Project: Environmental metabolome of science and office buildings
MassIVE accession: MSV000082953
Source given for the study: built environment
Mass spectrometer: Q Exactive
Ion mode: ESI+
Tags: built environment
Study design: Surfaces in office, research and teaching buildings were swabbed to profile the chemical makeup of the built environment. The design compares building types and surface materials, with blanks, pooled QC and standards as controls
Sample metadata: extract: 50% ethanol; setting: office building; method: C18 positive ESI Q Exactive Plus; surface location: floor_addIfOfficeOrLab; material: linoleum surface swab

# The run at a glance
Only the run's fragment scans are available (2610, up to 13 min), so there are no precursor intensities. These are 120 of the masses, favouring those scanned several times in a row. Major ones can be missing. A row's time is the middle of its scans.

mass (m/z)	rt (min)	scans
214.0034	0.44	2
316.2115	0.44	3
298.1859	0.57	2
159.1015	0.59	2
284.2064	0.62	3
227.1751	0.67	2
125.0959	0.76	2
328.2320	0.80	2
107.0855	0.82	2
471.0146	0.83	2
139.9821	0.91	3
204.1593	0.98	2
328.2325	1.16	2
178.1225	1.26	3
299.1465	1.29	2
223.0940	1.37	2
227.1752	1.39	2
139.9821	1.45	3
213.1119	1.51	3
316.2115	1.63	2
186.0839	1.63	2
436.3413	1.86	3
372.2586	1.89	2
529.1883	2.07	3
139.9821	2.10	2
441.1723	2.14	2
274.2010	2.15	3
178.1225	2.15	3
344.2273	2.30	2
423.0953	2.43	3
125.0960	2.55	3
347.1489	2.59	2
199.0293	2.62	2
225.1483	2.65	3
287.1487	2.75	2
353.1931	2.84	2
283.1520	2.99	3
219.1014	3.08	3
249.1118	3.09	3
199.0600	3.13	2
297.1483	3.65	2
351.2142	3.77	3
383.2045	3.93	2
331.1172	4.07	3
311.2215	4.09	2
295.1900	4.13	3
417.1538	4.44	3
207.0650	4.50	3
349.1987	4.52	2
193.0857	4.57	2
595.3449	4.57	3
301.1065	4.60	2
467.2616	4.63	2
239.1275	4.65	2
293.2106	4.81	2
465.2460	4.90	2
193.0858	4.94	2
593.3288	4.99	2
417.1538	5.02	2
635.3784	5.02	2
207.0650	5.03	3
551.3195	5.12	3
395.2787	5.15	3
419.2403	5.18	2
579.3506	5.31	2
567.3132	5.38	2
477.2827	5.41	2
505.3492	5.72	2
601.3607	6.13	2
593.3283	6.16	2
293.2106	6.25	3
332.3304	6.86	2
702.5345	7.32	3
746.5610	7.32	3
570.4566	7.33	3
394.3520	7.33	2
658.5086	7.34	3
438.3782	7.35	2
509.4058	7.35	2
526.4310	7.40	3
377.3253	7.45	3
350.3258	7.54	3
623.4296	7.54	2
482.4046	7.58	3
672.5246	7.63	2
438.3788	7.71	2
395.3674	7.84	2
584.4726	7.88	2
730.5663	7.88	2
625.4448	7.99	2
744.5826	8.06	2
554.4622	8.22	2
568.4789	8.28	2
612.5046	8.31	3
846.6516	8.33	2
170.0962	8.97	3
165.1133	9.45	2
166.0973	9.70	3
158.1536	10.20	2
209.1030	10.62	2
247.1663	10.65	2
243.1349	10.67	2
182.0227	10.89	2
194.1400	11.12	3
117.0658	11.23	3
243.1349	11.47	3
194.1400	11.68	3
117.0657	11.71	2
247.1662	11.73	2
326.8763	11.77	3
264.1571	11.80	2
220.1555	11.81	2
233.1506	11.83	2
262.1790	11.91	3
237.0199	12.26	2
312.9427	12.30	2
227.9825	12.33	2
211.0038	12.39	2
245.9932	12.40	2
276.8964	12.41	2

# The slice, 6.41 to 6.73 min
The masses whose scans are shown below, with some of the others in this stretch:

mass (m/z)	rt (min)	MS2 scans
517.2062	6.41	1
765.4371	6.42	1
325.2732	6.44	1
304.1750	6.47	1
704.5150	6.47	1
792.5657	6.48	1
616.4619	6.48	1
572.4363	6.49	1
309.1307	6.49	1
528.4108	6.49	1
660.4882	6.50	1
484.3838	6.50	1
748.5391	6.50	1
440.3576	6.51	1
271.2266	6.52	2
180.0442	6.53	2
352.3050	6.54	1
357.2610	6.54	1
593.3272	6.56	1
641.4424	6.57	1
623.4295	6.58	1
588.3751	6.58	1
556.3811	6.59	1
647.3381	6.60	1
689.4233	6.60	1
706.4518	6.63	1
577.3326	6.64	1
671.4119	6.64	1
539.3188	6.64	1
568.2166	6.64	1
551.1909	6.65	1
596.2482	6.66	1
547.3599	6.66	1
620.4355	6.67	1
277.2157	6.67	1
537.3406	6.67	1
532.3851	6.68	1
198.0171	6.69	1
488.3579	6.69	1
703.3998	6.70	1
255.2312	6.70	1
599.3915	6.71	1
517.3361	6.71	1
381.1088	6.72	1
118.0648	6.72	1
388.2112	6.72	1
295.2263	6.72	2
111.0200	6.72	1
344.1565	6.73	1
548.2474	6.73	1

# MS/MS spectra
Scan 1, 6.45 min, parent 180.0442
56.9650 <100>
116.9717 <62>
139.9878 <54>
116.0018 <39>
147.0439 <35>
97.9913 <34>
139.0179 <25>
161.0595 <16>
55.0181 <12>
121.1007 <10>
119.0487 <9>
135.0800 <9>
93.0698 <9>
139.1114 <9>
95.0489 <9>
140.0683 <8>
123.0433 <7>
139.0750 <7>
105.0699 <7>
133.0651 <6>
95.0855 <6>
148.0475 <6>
By mass alone: 105.0699 C8H9+, 55.0181 C3H3O+.

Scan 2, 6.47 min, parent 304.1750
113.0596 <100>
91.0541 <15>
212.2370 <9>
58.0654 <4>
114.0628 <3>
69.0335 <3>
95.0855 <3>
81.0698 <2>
Assigned ions: 113.0596 C6H9O2+, 91.0541 C7H7+. [M+NH4]+ of C14H22O6; a weak lead is C=C(C)C(=O)OCCOCCOCCOC(=O)C(=C)C or something close to it. Class: Carboxylic acids and derivatives.
Structure candidates for C14H22O6 [M+NH4]+, most likely first:
0.47 C=C(C)C(=O)OCCOCCOCCOC(=O)C(=C)C
0.53 not listed

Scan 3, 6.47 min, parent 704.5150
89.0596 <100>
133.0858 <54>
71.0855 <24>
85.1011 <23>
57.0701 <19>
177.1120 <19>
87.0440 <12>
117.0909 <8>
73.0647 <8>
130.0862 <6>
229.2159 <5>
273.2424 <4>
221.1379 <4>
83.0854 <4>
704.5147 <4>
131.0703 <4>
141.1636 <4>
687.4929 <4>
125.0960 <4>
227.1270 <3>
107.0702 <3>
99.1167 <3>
Fragments: 133.0858 C6H13O3+, 89.0596 C4H9O2+. [M+NH4]+ of C34H70O13; a weak lead is CCCCCCCCCCOCCOCCOCCOCCOCCOCCOCCOCCOCCOCCOCCOCCO or something close to it. Class: Organooxygen compounds.

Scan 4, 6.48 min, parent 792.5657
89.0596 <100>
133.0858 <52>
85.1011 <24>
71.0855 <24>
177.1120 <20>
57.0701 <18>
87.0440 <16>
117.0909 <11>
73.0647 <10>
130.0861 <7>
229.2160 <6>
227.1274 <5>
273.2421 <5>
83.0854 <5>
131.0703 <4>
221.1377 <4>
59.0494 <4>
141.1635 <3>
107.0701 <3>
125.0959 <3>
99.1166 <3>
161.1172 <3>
Assigned product ions: 133.0858 C6H13O3+, 89.0596 C4H9O2+, 85.1011 C6H13+, 71.0855 C5H11+. [M+NH4]+ of C38H78O15; probably CCCCCCCCCCOCCOCCOCCOCCOCCOCCOCCOCCOCCOCCOCCOCCOCCOCCO or a near isomer. Class: Organooxygen compounds.

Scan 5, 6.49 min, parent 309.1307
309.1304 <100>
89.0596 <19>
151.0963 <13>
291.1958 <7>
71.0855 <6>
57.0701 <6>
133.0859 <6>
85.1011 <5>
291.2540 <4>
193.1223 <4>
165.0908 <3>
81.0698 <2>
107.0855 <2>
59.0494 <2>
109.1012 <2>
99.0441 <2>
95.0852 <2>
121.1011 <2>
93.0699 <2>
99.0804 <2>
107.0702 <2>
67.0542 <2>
Tentative composition C14H22NaO6+. The call may need more than this one scan.

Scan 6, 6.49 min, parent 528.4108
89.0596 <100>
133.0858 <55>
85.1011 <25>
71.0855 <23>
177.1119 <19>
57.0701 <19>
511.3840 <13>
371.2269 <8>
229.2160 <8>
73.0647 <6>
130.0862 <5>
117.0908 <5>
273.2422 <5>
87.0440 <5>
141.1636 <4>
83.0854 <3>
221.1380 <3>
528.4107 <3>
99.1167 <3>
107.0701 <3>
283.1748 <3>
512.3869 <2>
Assigned ions: 133.0858 C6H13O3+, 89.0596 C4H9O2+, 85.1011 C6H13+. [M+NH4]+ of C26H54O9; probably CCCCCCCCCCOCCOCCOCCOCCOCCOCCOCCOCCO or a near isomer. Class: Organooxygen compounds.

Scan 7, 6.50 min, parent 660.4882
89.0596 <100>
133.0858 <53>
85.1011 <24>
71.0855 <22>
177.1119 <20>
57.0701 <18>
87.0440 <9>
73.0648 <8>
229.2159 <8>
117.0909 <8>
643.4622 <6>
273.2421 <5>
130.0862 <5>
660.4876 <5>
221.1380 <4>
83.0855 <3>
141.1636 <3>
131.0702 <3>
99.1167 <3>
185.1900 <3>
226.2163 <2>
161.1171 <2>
Peaks explained: 133.0858 C6H13O3+, 89.0596 C4H9O2+, 85.1011 C6H13+. [M+NH4]+ of C32H66O12; a weak lead is CCCCCCCCCCOCCOCCOCCOCCOCCOCCOCCOCCOCCOCCOCCO or something close to it. Class: Organooxygen compounds.

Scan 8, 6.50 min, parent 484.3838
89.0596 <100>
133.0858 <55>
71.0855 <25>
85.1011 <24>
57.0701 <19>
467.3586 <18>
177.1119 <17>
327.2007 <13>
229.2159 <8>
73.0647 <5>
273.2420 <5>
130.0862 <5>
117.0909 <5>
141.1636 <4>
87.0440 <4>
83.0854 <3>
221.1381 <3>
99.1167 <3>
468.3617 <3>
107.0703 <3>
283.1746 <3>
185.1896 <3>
Assigned ions: 133.0858 C6H13O3+, 89.0596 C4H9O2+. [M+NH4]+ of C24H50O8; a weak lead is CCCCCCCCCCOCCOCCOCCOCCOCCOCCOCCO or something close to it. Class: Organooxygen compounds.

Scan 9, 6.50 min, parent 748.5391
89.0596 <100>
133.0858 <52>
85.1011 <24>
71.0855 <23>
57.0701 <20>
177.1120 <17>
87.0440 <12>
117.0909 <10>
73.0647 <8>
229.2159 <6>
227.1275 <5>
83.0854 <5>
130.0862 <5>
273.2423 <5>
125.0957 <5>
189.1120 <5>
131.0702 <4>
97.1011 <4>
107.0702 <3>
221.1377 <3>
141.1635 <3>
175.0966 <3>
Assigned product ions: 133.0858 C6H13O3+, 89.0596 C4H9O2+. [M+NH4]+ of C36H74O14; a weak lead is CCCCCCCCCCOCCOCCOCCOCCOCCOCCOCCOCCOCCOCCOCCOCCOCCO or something close to it.
Structure candidates for C36H74O14 [M+NH4]+, most likely first:
0.38 CCCCCCCCCCOCCOCCOCCOCCOCCOCCOCCOCCOCCOCCOCCOCCOCCO
0.62 not listed

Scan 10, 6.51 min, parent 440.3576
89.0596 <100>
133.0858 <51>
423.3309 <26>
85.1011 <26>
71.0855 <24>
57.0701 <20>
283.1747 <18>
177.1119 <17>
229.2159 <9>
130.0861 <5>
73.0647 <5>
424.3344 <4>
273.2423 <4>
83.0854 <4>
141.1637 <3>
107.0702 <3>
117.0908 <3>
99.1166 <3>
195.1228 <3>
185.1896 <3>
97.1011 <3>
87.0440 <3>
Fragments: 423.3309 C22H47O7+, 133.0858 C6H13O3+, 89.0596 C4H9O2+, 85.1011 C6H13+, 71.0855 C5H11+, 57.0701 C4H9+. [M+NH4]+ of C22H46O7; a weak lead is CCCCCCCCCCOCCOCCOCCOCCOCCOCCO or something close to it. Class: Organooxygen compounds.

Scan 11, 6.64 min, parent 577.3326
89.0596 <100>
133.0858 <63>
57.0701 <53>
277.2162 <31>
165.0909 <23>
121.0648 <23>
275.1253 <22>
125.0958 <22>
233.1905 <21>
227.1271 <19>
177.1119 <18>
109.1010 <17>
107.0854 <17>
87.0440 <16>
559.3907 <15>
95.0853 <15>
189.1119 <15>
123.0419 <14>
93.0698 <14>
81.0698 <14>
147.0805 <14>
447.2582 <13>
Tentative composition C30H50NaO9+. A better scan would help confirm this.

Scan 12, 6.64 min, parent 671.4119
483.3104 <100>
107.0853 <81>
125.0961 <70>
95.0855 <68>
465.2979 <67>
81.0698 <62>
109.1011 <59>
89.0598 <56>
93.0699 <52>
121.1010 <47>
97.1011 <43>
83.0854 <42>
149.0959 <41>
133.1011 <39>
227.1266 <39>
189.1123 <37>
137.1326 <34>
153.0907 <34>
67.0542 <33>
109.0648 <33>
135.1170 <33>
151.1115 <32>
Ranked ion formulas (unconfirmed): C37H60NaO9+, score 0.20. By mass alone: 125.0961 C8H13O+, 109.1011 C8H13+, 107.0853 C8H11+, 95.0855 C7H11+, 81.0698 C6H9+.

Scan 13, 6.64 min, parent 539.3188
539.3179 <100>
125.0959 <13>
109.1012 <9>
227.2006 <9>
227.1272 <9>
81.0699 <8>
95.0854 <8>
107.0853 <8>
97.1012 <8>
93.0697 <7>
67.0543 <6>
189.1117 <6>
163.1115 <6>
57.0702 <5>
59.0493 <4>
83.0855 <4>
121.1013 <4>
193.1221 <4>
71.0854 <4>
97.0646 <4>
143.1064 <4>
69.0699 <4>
Ranked ion formulas (unconfirmed): C29H47O9+, score 0.25. By mass alone: 125.0959 C8H13O+, 109.1012 C8H13+, 107.0853 C8H11+, 95.0854 C7H11+, 81.0699 C6H9+.

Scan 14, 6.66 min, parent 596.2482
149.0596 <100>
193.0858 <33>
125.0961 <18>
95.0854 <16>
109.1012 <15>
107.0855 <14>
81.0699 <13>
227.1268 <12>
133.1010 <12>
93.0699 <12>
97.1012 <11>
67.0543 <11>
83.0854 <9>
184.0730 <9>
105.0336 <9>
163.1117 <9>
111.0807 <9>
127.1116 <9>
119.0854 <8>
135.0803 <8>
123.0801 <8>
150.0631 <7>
Ranked ion formulas (unconfirmed): C32H38NO10+, score 0.62. Assuming C32H38NO10+: assigned ions: 193.0858 C11H13O3+, 149.0596 C9H9O2+, 125.0961 C8H13O+, 95.0854 C7H11+.

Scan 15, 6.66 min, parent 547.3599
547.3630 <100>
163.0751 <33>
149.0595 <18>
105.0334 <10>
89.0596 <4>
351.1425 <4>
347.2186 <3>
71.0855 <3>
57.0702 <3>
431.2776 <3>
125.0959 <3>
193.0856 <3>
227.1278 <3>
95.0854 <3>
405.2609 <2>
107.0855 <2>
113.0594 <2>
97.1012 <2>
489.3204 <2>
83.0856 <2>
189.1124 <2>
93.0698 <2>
Peaks explained: 163.0751 C10H11O2+, 149.0595 C9H9O2+. C30H52NaO7+; most likely C30H52O7 as [M+Na]+. No structure assigned.
Structure candidates for C30H52O7 [M+Na]+, most likely first:
0.06 CC(CO)C1CCC(C)(C2CCC(C)(C3CCC(C4(C)CCC(C5(C)CCC(C(C)(C)O)O5)O4)O3)O2)O1
0.05 CC(C)(O)C=CCC(C)(O)C1CCC(C)(C2CCC(C3(C)CCC(C(C)(O)CC=CC(C)(C)O)O3)O2)O1
0.04 CC(C)(O)C1CCC(C)(C2CCC(C)(C3CCC(C4(C)CCC(C5(C)CCC(C(C)(C)O)O5)O4)O3)O2)O1
0.85 not listed

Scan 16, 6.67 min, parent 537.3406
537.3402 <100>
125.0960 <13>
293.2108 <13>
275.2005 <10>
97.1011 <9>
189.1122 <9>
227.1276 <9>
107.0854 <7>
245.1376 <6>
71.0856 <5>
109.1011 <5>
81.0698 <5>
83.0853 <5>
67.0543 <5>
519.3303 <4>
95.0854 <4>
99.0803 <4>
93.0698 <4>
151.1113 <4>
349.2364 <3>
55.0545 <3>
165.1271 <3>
[M+Na]+ of C28H50O8; best candidate, uncertain: CC(C)(C)CC(C)(C)c1ccc(OCCOCCOCCOCCOCCOCCOCCO)cc1. Another ion of the same compound would help confirm this.

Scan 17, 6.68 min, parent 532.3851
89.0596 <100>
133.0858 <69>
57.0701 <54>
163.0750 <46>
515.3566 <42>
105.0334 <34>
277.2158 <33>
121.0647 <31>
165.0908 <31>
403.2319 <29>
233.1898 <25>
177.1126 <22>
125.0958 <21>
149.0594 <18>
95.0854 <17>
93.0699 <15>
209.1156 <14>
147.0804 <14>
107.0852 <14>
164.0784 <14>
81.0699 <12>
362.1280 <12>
Elutes with scan 16, and together they fit one molecule, C28H50O8, as [M+Na]+ there and [M+NH4]+ here. [M+NH4]+ of C28H50O8; best candidate, uncertain: CC(C)(C)CC(C)(C)c1ccc(OCCOCCOCCOCCOCCOCCOCCO)cc1. Class: Benzene and substituted derivatives. A better scan would help confirm this.
Structure candidates for C28H50O8 [M+NH4]+, most likely first:
0.66 CC(C)(C)CC(C)(C)c1ccc(OCCOCCOCCOCCOCCOCCOCCO)cc1
0.34 not listed

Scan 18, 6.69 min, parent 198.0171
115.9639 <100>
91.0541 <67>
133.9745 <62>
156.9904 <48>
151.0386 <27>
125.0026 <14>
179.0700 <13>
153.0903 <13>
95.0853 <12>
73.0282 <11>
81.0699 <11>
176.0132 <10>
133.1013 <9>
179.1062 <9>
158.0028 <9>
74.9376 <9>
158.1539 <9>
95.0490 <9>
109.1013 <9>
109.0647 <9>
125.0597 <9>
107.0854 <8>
By mass alone: 73.0282 C3H5O2+.

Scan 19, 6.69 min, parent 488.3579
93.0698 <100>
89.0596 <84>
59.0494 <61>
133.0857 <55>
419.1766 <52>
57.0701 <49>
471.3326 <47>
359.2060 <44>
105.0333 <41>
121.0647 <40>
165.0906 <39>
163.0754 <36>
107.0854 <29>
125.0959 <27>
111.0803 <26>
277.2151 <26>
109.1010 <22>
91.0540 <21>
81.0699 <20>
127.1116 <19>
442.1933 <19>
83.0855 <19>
[M+NH4]+ of C26H46O7; best candidate, uncertain: CC(C)(C)CC(C)(C)c1ccc(OCCOCCOCCOCCOCCOCCO)cc1.
Structure candidates for C26H46O7 [M+NH4]+, most likely first:
0.68 CC(C)(C)CC(C)(C)c1ccc(OCCOCCOCCOCCOCCOCCO)cc1
0.32 not listed

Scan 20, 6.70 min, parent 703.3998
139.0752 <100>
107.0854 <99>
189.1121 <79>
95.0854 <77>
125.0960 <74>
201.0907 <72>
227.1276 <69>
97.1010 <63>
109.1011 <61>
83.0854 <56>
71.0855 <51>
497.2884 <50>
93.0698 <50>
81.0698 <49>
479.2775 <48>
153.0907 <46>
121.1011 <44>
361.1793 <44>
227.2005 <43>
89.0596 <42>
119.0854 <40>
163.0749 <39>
Ranked ion formulas (unconfirmed): C46H55O6+, score 0.15. By mass alone: 125.0960 C8H13O+, 109.1011 C8H13+, 107.0854 C8H11+, 97.1010 C7H13+, 95.0854 C7H11+.

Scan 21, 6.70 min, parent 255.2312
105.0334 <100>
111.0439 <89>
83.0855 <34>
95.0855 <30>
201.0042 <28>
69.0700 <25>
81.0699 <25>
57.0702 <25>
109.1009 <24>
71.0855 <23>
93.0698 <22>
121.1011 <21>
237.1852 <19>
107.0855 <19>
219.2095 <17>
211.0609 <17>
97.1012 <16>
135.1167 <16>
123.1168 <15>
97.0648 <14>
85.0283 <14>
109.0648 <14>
Fragment formulas: 95.0855 C7H11+, 83.0855 C6H11+. Composition C16H31O2+; not identified further. Class: Fatty Acyls.

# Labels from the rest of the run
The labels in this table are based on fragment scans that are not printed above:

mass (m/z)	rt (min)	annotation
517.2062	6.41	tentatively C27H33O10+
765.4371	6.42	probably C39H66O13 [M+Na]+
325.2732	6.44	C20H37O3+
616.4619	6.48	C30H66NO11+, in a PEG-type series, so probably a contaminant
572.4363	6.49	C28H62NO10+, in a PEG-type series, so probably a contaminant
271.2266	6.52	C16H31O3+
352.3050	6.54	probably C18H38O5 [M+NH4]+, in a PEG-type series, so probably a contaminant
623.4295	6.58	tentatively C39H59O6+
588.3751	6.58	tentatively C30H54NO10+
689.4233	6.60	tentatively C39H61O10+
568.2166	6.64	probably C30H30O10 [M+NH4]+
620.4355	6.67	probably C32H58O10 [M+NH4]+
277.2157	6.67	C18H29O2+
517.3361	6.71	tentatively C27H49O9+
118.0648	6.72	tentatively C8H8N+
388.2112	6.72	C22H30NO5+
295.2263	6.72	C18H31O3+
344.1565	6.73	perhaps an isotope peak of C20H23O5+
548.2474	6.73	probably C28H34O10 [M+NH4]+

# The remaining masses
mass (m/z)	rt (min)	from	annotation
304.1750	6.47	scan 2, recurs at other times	tentatively C=C(C)C(=O)OCCOCCOCCOC(=O)C(=C)C or an isomer, C14H22O6 [M+NH4]+, usually a lab contaminant (perhaps background, or a peak's tail)
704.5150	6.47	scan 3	tentatively CCCCCCCCCCOCCOCCOCCOCCOCCOCCOCCOCCOCCOCCOCCOCCO or an isomer, C34H70O13 [M+NH4]+, usually a lab contaminant
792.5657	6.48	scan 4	likely CCCCCCCCCCOCCOCCOCCOCCOCCOCCOCCOCCOCCOCCOCCOCCOCCOCCO or an isomer, C38H78O15 [M+NH4]+, usually a lab contaminant
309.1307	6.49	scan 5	tentatively C14H22NaO6+
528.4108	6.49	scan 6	likely CCCCCCCCCCOCCOCCOCCOCCOCCOCCOCCOCCO or an isomer, C26H54O9 [M+NH4]+, usually a lab contaminant
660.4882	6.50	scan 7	tentatively CCCCCCCCCCOCCOCCOCCOCCOCCOCCOCCOCCOCCOCCOCCO or an isomer, C32H66O12 [M+NH4]+, usually a lab contaminant
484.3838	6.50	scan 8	tentatively CCCCCCCCCCOCCOCCOCCOCCOCCOCCOCCO or an isomer, C24H50O8 [M+NH4]+, usually a lab contaminant
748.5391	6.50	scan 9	tentatively CCCCCCCCCCOCCOCCOCCOCCOCCOCCOCCOCCOCCOCCOCCOCCOCCO or an isomer, C36H74O14 [M+NH4]+, usually a lab contaminant
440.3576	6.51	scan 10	tentatively CCCCCCCCCCOCCOCCOCCOCCOCCOCCO or an isomer, C22H46O7 [M+NH4]+, usually a lab contaminant
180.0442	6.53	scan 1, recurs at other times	unknown (perhaps background, or a peak's tail)
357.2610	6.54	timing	probably [M+Na]+ of the molecule that gives 352.3050 (C18H38O5), in a PEG-type series, so probably a contaminant
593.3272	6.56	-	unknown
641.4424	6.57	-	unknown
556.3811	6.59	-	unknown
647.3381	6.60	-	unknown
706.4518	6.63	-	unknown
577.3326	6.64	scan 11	tentatively C30H50NaO9+
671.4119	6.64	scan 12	unknown
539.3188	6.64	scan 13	unknown
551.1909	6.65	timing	probably [M+H]+ of the molecule that gives 568.2166 (C30H30O10)
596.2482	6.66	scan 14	unknown
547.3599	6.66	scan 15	probably C30H52O7 [M+Na]+
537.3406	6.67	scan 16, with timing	probably [M+Na]+ of the molecule that gives 532.3851 (C28H50O8), usually a lab contaminant
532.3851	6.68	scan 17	tentatively CC(C)(C)CC(C)(C)c1ccc(OCCOCCOCCOCCOCCOCCOCCO)cc1, C28H50O8 [M+NH4]+, usually a lab contaminant
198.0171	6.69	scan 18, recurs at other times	unknown (perhaps background, or a peak's tail)
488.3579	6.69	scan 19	tentatively CC(C)(C)CC(C)(C)c1ccc(OCCOCCOCCOCCOCCOCCO)cc1, C26H46O7 [M+NH4]+, usually a lab contaminant
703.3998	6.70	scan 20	unknown
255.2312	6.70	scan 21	C16H31O2+
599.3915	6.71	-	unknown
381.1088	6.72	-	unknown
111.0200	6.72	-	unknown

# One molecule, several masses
- At 6.54 min, 2 masses probably come from one molecule, C18H38O5, in a PEG-type series, so probably a contaminant: 352.3050 [M+NH4]+ and 357.2610 [M+Na]+.
- At 6.64 min, 2 masses probably come from one molecule, C30H30O10: 568.2166 [M+NH4]+ and 551.1909 [M+H]+.
- At 6.68 min, 2 masses probably come from one molecule, tentatively CC(C)(C)CC(C)(C)c1ccc(OCCOCCOCCOCCOCCOCCOCCO)cc1 (C28H50O8), usually a lab contaminant: 532.3851 [M+NH4]+ and 537.3406 [M+Na]+.